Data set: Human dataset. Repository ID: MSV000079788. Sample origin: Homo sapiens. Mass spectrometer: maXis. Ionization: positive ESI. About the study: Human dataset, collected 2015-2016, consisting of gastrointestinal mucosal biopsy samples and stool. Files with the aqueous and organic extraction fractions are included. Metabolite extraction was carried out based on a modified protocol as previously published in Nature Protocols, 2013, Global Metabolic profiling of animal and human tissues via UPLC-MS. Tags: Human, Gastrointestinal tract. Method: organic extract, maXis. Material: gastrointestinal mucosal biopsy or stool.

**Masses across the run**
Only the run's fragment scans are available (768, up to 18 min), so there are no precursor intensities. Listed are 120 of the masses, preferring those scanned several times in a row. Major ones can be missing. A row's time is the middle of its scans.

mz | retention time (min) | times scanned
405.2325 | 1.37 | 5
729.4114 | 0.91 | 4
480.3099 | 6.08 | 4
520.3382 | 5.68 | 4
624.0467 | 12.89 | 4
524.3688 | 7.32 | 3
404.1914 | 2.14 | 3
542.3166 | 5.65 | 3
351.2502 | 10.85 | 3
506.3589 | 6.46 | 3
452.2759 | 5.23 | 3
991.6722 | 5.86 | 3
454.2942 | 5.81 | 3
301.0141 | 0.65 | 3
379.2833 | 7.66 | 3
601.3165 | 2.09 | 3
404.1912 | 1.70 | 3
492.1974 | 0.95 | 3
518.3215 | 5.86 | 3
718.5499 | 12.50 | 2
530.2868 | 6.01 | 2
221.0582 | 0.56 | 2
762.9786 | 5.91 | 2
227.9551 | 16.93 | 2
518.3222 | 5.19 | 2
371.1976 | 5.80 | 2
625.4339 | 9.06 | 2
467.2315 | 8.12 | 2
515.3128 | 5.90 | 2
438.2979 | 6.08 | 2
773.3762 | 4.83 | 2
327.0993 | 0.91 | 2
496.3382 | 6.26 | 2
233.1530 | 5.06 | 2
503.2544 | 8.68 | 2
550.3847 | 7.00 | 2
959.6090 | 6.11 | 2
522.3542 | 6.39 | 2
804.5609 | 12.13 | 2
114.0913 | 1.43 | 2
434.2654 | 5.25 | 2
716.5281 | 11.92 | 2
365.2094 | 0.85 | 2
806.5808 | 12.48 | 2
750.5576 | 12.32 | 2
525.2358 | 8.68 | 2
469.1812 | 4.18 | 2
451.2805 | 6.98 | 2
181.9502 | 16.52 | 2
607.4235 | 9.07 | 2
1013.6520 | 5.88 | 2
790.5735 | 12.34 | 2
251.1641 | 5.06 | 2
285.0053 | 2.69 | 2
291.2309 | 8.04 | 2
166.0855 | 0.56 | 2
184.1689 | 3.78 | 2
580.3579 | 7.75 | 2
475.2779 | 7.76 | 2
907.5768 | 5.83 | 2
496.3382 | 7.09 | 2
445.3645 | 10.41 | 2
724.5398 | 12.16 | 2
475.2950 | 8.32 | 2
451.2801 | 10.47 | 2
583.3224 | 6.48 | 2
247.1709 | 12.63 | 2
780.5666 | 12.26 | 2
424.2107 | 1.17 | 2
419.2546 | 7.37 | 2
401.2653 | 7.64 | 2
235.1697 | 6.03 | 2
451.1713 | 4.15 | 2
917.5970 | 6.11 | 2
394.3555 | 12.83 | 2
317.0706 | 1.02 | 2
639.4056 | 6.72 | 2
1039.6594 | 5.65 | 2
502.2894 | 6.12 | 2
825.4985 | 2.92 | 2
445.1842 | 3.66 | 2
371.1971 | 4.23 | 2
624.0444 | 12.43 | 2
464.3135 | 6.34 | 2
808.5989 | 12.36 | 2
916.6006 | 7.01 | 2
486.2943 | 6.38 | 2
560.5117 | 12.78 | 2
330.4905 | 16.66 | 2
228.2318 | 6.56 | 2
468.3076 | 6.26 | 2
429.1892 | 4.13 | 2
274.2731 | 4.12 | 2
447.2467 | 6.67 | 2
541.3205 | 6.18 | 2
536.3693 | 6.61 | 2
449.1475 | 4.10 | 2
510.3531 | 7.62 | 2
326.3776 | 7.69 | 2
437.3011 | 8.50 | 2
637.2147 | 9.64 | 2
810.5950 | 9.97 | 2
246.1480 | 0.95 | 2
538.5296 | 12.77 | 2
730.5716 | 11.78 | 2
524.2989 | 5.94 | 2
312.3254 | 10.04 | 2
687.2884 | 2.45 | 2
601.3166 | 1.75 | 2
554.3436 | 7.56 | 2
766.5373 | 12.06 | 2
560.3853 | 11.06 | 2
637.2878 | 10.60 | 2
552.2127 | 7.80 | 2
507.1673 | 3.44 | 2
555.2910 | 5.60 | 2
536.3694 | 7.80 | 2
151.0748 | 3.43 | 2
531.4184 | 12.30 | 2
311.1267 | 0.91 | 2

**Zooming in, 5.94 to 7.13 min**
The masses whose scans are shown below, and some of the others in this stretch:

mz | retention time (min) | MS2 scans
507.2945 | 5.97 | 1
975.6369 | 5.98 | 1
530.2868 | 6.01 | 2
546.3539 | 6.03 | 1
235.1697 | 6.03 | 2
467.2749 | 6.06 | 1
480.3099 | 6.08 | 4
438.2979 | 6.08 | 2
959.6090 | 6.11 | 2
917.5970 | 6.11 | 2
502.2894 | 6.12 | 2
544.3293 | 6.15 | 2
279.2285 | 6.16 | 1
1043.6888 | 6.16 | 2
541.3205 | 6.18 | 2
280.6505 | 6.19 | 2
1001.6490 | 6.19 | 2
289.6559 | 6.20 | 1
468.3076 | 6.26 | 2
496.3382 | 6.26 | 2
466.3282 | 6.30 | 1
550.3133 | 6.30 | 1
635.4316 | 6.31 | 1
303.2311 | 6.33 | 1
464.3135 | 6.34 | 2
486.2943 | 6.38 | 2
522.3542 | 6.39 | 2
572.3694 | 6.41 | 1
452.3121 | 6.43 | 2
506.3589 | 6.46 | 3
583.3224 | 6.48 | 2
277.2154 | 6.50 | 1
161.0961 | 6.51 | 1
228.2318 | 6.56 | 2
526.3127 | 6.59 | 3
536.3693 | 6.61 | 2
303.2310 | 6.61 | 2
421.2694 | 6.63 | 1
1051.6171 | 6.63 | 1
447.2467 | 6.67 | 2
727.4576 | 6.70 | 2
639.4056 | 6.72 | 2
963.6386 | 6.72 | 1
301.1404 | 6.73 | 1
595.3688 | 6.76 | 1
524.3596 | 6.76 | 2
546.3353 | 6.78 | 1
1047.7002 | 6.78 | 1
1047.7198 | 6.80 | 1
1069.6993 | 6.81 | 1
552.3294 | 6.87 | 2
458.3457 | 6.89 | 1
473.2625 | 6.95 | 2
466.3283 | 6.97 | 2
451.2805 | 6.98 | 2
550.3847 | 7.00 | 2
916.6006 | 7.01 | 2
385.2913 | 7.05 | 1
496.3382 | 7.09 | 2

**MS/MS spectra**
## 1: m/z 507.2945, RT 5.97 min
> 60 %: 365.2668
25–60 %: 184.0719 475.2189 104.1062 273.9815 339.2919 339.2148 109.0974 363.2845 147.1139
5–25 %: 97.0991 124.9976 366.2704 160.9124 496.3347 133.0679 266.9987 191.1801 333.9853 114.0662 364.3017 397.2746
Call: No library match. No confident formula. By mass alone: 104.1062 C5H14NO+. Possible markers: 104.1062 (choline).

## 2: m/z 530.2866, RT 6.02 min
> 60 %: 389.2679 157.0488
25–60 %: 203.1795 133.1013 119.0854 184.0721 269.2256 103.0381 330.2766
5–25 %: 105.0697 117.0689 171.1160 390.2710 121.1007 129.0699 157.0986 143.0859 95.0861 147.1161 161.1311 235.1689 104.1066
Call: Composition C26H45NO8P+; not identified further. Confidence 0.98. Class: Glycerophospholipids.
Assigned peaks: 95.0861 C7H11+; 103.0381 C4H7O3+; 104.1066 C5H14NO+; 105.0697 C8H9+; 117.0689 C9H9+; 119.0854 C9H11+; 121.1007 C9H13+; 129.0699 C10H9+; 133.1013 C10H13+; 143.0859 C11H11+; 147.1161 C11H15+; 157.0488 C7H9O4+; 161.1311 C12H17+; 171.1160 C13H15+; 184.0721 C5H15NO4P+; 203.1795 C15H23+; 235.1689 C15H23O2+; 269.2256 C20H29+; 330.2766 C22H36NO+; 389.2679 C24H37O4+

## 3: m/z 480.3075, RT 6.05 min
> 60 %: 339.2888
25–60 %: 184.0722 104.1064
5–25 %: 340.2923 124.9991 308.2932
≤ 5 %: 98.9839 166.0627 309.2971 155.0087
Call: Composition C23H47NO7P+; not identified further. Confidence 1.00. Class: Glycerophospholipids.
Assigned peaks: 98.9839 H4O4P+; 104.1064 C5H14NO+; 124.9991 C2H6O4P+; 155.0087 C3H8O5P+; 166.0627 C5H13NO3P+; 184.0722 C5H15NO4P+; 308.2932 C20H38NO+; 339.2888 C21H39O3+

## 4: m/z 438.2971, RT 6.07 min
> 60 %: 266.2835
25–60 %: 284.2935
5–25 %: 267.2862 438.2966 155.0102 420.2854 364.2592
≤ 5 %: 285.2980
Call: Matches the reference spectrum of LPE O-16:1: C21H44NO6P, ion [M+H]+.
Assigned peaks: 155.0102 C3H8O5P+; 266.2835 C18H36N+; 284.2935 C18H38NO+; 364.2592 C18H39NO4P+ (C3H6O2 lost); 420.2854 C21H43NO5P+ (H2O lost); 438.2966 C21H45NO6P+ precursor

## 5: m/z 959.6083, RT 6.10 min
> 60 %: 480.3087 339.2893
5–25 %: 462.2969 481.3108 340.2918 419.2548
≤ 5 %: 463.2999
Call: Composition C46H93N2O14P2+; not identified further. Confidence 0.97. Class: Glycerophospholipids.

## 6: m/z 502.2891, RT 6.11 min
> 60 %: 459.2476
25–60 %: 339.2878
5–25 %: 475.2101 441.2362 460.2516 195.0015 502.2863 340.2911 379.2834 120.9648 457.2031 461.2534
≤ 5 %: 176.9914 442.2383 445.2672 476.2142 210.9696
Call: C23H46NO7P, [M+Na]+: LPE 18:1 or an isomer (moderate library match). Double-bond position and branching are not determined. Class: lysophosphatidylethanolamine.
Assigned peaks: 176.9914 C3H7NaO5P+; 195.0015 C3H9NaO6P+; 441.2362 C21H39NaO6P+ (C2H7NO lost); 459.2476 C21H41NaO7P+ (C2H5N lost); 502.2863 C23H46NNaO7P+ precursor

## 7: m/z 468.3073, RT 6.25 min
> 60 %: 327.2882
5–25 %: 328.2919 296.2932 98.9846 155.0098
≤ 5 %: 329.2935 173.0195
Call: Level 3: LPE 17:0 | C22H46NO7P | [M+H]+.
Assigned peaks: 98.9846 H4O4P+; 155.0098 C3H8O5P+; 173.0195 C3H10O6P+; 296.2932 C19H38NO+; 327.2882 C20H39O3+

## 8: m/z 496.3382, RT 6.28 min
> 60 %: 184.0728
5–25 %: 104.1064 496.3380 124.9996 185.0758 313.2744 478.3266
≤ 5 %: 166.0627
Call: Level 3: LPC 16:0 | C24H50NO7P | [M+H]+.
Assigned peaks: 104.1064 C5H14NO+; 124.9996 C2H6O4P+; 166.0627 C5H13NO3P+; 184.0728 C5H15NO4P+; 313.2744 C19H37O3+; 478.3266 C24H49NO6P+ (H2O lost); 496.3380 C24H51NO7P+ precursor

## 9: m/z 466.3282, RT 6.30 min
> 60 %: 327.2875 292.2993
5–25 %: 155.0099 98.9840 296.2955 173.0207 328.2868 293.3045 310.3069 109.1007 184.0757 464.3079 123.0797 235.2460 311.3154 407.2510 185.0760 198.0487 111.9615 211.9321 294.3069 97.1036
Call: Likely formula C23H48NO6P ([M+H]+, ion C23H49NO6P+). Confidence 0.92. Class: Glycerophospholipids.
Assigned peaks: 98.9840 H4O4P+; 109.1007 C8H13+; 123.0797 C8H11O+; 155.0099 C3H8O5P+; 173.0207 C3H10O6P+; 292.2993 C20H38N+; 296.2955 C19H38NO+; 327.2875 C20H39O3+

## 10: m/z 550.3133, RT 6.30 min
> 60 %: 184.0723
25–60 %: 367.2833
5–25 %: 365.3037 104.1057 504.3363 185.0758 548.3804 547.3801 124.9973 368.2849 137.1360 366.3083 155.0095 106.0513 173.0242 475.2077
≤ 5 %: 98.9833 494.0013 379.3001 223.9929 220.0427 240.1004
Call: Likely formula C26H48NO9P ([M+H]+, ion C26H49NO9P+). Confidence 0.74.
Assigned peaks: 98.9833 H4O4P+; 104.1057 C5H14NO+; 155.0095 C3H8O5P+; 184.0723 C5H15NO4P+; 365.3037 C23H41O3+; 367.2833 C22H39O4+

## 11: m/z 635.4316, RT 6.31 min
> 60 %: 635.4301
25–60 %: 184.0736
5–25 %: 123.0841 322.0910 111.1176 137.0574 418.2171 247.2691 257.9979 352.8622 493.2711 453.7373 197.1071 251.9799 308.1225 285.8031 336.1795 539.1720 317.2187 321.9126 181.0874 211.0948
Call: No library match. No confident formula. By mass alone: 111.1176 C8H15+.

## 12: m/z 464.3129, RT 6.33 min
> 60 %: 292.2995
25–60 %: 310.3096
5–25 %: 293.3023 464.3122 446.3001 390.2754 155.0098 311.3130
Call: Lipid LPE O-18:2 (C23H46NO6P, [M+H]+), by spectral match. Belongs to ether lysophosphatidylethanolamine.
Assigned peaks: 155.0098 C3H8O5P+; 292.2995 C20H38N+; 310.3096 C20H40NO+; 390.2754 C20H41NO4P+ (C3H6O2 lost); 446.3001 C23H45NO5P+ (H2O lost); 464.3122 C23H47NO6P+ precursor

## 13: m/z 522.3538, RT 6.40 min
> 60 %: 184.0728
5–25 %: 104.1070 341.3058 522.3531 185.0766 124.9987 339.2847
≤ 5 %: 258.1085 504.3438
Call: Fragments are those of a lysophosphatidylcholine. Mass fits LPC 18:1, C26H52NO7P, as [M+H]+.
Assigned peaks: 104.1070 C5H14NO+; 124.9987 C2H6O4P+; 184.0728 C5H15NO4P+; 258.1085 C8H21NO6P+; 341.3058 C21H41O3+; 504.3438 C26H51NO6P+ (H2O lost); 522.3531 C26H53NO7P+ precursor

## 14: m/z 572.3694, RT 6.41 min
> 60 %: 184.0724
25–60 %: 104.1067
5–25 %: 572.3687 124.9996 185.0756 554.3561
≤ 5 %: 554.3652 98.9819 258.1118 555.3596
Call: [M+H]+ of LPC 22:4, C30H54NO7P (rule-based lipid annotation).
Assigned peaks: 104.1067 C5H14NO+; 124.9996 C2H6O4P+; 184.0724 C5H15NO4P+; 258.1118 C15H16NO3+; 554.3561 C30H53NO6P+ (H2O lost); 572.3687 C30H55NO7P+ precursor

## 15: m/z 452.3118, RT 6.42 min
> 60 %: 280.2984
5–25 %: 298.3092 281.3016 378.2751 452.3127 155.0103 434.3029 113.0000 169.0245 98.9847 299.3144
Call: Likely formula C22H46NO6P ([M+H]+, ion C22H47NO6P+). Confidence 0.95. Class: Glycerophospholipids.
Assigned peaks: 98.9847 H4O4P+; 113.0000 CH6O4P+; 155.0103 C3H8O5P+; 169.0245 C4H10O5P+; 280.2984 C19H38N+; 298.3092 C19H40NO+; 378.2751 C19H41NO4P+ (C3H6O2 lost); 434.3029 C22H45NO5P+ (H2O lost); 452.3127 C22H47NO6P+ precursor

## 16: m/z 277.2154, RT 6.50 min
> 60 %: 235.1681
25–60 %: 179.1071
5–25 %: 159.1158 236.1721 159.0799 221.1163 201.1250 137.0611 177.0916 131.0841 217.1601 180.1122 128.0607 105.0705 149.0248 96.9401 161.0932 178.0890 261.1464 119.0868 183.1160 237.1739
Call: Composition C18H29O2+; not identified further. Confidence 0.98.
Assigned peaks: 105.0705 C8H9+; 131.0841 C10H11+; 159.1158 C12H15+; 177.0916 C11H13O2+; 179.1071 C11H15O2+ (C7H14 lost); 235.1681 C15H23O2+ (C3H6 lost)

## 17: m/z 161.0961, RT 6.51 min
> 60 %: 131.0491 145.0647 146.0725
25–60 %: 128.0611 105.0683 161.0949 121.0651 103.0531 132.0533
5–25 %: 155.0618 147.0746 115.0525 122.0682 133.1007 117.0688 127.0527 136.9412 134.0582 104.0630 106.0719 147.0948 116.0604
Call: Composition C11H13O+; not identified further. Confidence 1.00.
Assigned peaks: 103.0531 C8H7+ (C3H6O lost); 105.0683 C8H9+ (C3H4O lost); 117.0688 C9H9+ (C2H4O lost); 121.0651 C8H9O+ (C3H4 lost); 127.0527 C10H7+; 128.0611 C10H8+•; 131.0491 C9H7O+ (C2H6 lost); 133.1007 C10H13+ (CO lost); 145.0647 C10H9O+ (CH4 lost); 146.0725 C10H10O+•; 161.0949 C11H13O+ precursor

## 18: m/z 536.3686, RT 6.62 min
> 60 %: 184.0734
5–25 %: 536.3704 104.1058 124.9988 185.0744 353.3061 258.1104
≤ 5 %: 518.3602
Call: Fragments are those of a lysophosphatidylcholine. Mass fits LPC 19:1, C27H54NO7P, as [M+H]+. The chain is known only by its carbons and double bonds.
Assigned peaks: 104.1058 C5H14NO+; 124.9988 C2H6O4P+; 184.0734 C5H15NO4P+; 518.3602 C27H53NO6P+ (H2O lost); 536.3704 C27H55NO7P+ precursor

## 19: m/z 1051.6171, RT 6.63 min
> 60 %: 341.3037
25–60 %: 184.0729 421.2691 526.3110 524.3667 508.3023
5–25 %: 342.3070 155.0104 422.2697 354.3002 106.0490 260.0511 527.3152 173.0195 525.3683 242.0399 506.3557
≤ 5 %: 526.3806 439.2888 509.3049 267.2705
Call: Composition C48H97N2O18P2+; not identified further. Confidence 0.93. Class: Glycerophospholipids.
Assigned peaks: 106.0490 C3H8NO3+; 155.0104 C3H8O5P+; 184.0729 C5H15NO4P+; 260.0511 C6H15NO8P+; 341.3037 C21H41O3+; 354.3002 C21H40NO3+

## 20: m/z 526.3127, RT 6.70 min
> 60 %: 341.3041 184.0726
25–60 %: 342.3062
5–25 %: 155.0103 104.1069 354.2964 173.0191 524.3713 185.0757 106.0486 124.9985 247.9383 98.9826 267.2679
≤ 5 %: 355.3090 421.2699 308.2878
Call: [M+H]+ of LPS 18:0, C24H48NO9P. Confidence 0.93.
Assigned peaks: 98.9826 H4O4P+; 104.1069 C5H14NO+; 106.0486 C3H8NO3+; 124.9985 C2H6O4P+; 155.0103 C3H8O5P+; 173.0191 C3H10O6P+; 184.0726 C5H15NO4P+; 267.2679 C18H35O+; 341.3041 C21H41O3+; 354.2964 C21H40NO3+; 421.2699 C21H42O6P+

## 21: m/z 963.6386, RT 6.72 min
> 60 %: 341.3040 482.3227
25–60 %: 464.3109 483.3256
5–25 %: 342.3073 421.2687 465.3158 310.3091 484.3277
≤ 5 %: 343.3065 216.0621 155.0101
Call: Composition C46H97N2O14P2+; not identified further. Confidence 0.95. Class: Glycerophospholipids.
Assigned peaks: 155.0101 C3H8O5P+; 216.0621 C5H15NO6P+; 310.3091 C20H40NO+; 341.3040 C21H41O3+

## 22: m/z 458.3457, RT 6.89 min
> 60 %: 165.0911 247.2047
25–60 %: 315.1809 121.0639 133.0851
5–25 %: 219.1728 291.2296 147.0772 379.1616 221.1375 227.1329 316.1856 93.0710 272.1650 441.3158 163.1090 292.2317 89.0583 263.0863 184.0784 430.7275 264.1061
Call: Composition C25H48NO6+; not identified further. Confidence 0.91.
Possible structures for C25H44O6 [M+NH4]+ (probability): CCCCCCCCCc1ccc(OCCOCCOCCOCCOCCO)cc1 (39%); CCCCCCCCCc1ccccc1OCCOCCOCCOCCOCCO (3%); something else (58%)
Assigned peaks: 121.0639 C8H9O+; 165.0911 C10H13O2+; 219.1728 C15H23O+; 247.2047 C17H27O+; 315.1809 C16H27O6+

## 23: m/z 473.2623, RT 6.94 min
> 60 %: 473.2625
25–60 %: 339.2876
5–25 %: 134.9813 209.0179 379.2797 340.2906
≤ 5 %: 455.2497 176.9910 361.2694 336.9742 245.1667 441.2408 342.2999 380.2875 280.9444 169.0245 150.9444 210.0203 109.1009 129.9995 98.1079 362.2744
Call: Likely formula C22H43O7P ([M+Na]+, ion C22H43NaO7P+). Confidence 0.90.
Assigned peaks: 109.1009 C8H13+; 134.9813 CH5NaO4P+; 176.9910 C3H7NaO5P+; 209.0179 C4H11NaO6P+; 361.2694 C21H38NaO3+; 379.2797 C21H40NaO4+ (CH3O3P lost); 455.2497 C22H41NaO6P+ (H2O lost); 473.2625 C22H43NaO7P+ precursor

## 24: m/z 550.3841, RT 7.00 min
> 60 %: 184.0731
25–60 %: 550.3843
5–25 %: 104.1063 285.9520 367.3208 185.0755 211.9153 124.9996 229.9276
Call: LPC 20:1, C28H56NO7P, [M+H]+; lysophosphatidylcholine by its class-specific fragments.
Assigned peaks: 104.1063 C5H14NO+; 124.9996 C2H6O4P+; 184.0731 C5H15NO4P+; 367.3208 C23H43O3+; 550.3843 C28H57NO7P+ precursor

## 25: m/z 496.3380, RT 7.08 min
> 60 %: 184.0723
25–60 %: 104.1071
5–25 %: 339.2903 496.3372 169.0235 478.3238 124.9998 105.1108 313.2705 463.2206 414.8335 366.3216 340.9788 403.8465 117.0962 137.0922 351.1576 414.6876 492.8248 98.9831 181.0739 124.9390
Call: Composition C24H51NO7P+; not identified further. Confidence 1.00. Class: Glycerophospholipids.
Assigned peaks: 98.9831 H4O4P+; 104.1071 C5H14NO+; 124.9998 C2H6O4P+; 184.0723 C5H15NO4P+; 313.2705 C19H37O3+; 339.2903 C21H39O3+; 496.3372 C24H51NO7P+ precursor

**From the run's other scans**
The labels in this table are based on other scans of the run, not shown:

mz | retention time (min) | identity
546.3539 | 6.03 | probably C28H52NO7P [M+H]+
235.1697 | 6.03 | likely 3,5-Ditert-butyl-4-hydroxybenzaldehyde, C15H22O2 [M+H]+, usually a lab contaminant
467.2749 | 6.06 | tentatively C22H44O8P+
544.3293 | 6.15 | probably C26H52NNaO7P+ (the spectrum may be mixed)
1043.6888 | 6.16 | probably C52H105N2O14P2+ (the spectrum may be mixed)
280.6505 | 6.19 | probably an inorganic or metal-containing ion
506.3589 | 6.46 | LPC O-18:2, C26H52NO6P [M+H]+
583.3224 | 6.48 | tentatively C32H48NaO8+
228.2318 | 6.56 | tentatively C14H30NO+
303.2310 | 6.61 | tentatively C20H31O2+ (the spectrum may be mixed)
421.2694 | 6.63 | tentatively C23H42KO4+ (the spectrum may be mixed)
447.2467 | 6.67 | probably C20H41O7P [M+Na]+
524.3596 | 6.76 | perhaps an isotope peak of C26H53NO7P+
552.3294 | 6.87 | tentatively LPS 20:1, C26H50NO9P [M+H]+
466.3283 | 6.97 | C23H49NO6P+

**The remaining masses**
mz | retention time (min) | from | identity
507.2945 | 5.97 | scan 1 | no label
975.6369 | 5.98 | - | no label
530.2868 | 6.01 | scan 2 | C26H45NO8P+
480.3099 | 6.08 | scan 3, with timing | probably [M+H]+ of the molecule that gives 502.2894 (tentatively LPE 18:1 or an isomer)
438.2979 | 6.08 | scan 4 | putatively LPE O-16:1, C21H44NO6P [M+H]+
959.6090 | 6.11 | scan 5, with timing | probably [2M+H]+ of the molecule that gives 502.2894 (tentatively LPE 18:1 or an isomer)
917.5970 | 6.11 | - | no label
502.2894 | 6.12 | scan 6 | tentatively LPE 18:1 or an isomer, C23H46NO7P [M+Na]+
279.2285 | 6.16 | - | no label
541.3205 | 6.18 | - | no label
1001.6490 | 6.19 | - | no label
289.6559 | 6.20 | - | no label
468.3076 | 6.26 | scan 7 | LPE 17:0, C22H46NO7P [M+H]+
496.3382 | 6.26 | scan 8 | LPC 16:0, C24H50NO7P [M+H]+
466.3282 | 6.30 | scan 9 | probably C23H48NO6P [M+H]+
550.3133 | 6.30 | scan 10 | probably C26H48NO9P [M+H]+
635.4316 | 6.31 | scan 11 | no label
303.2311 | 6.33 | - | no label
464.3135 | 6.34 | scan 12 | putatively LPE O-18:2, C23H46NO6P [M+H]+
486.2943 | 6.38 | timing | probably [M+Na]+ of the molecule that gives 464.3135 (putatively LPE O-18:2)
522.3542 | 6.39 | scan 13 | LPC 18:1, C26H52NO7P [M+H]+
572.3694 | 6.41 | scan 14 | LPC 22:4, C30H54NO7P [M+H]+
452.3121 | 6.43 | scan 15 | probably C22H46NO6P [M+H]+
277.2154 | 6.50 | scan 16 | C18H29O2+
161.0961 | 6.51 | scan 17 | C11H13O+
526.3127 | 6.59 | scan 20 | LPS 18:0, C24H48NO9P [M+H]+
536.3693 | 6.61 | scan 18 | LPC 19:1, C27H54NO7P [M+H]+
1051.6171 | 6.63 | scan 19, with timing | probably [2M+H]+ of the molecule that gives 526.3127 (LPS 18:0)
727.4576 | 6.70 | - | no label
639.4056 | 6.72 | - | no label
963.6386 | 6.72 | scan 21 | C46H97N2O14P2+
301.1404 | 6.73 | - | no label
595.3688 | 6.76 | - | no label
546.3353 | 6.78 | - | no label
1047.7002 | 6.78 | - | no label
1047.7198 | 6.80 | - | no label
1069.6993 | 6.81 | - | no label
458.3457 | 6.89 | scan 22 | C25H48NO6+
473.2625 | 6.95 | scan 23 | probably C22H43O7P [M+Na]+
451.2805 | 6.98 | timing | probably [M+H]+ of the molecule that gives 473.2625 (C22H43O7P)
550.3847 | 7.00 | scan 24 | LPC 20:1, C28H56NO7P [M+H]+
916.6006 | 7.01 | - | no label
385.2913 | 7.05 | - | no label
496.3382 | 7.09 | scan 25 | C24H51NO7P+

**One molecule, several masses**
- At 6.12 min, 3 masses probably come from one molecule, tentatively LPE 18:1 or an isomer (C23H46NO7P): 502.2894 [M+Na]+, 480.3099 [M+H]+ and 959.6090 [2M+H]+.
- At 6.34 min, 2 masses probably come from one molecule, putatively LPE O-18:2 (C23H46NO6P): 464.3135 [M+H]+ and 486.2943 [M+Na]+.
- At 6.59 min, 2 masses probably come from one molecule, LPS 18:0 (C24H48NO9P): 526.3127 [M+H]+ and 1051.6171 [2M+H]+.
- At 6.95 min, 2 masses probably come from one molecule, C22H43O7P: 473.2625 [M+Na]+ and 451.2805 [M+H]+.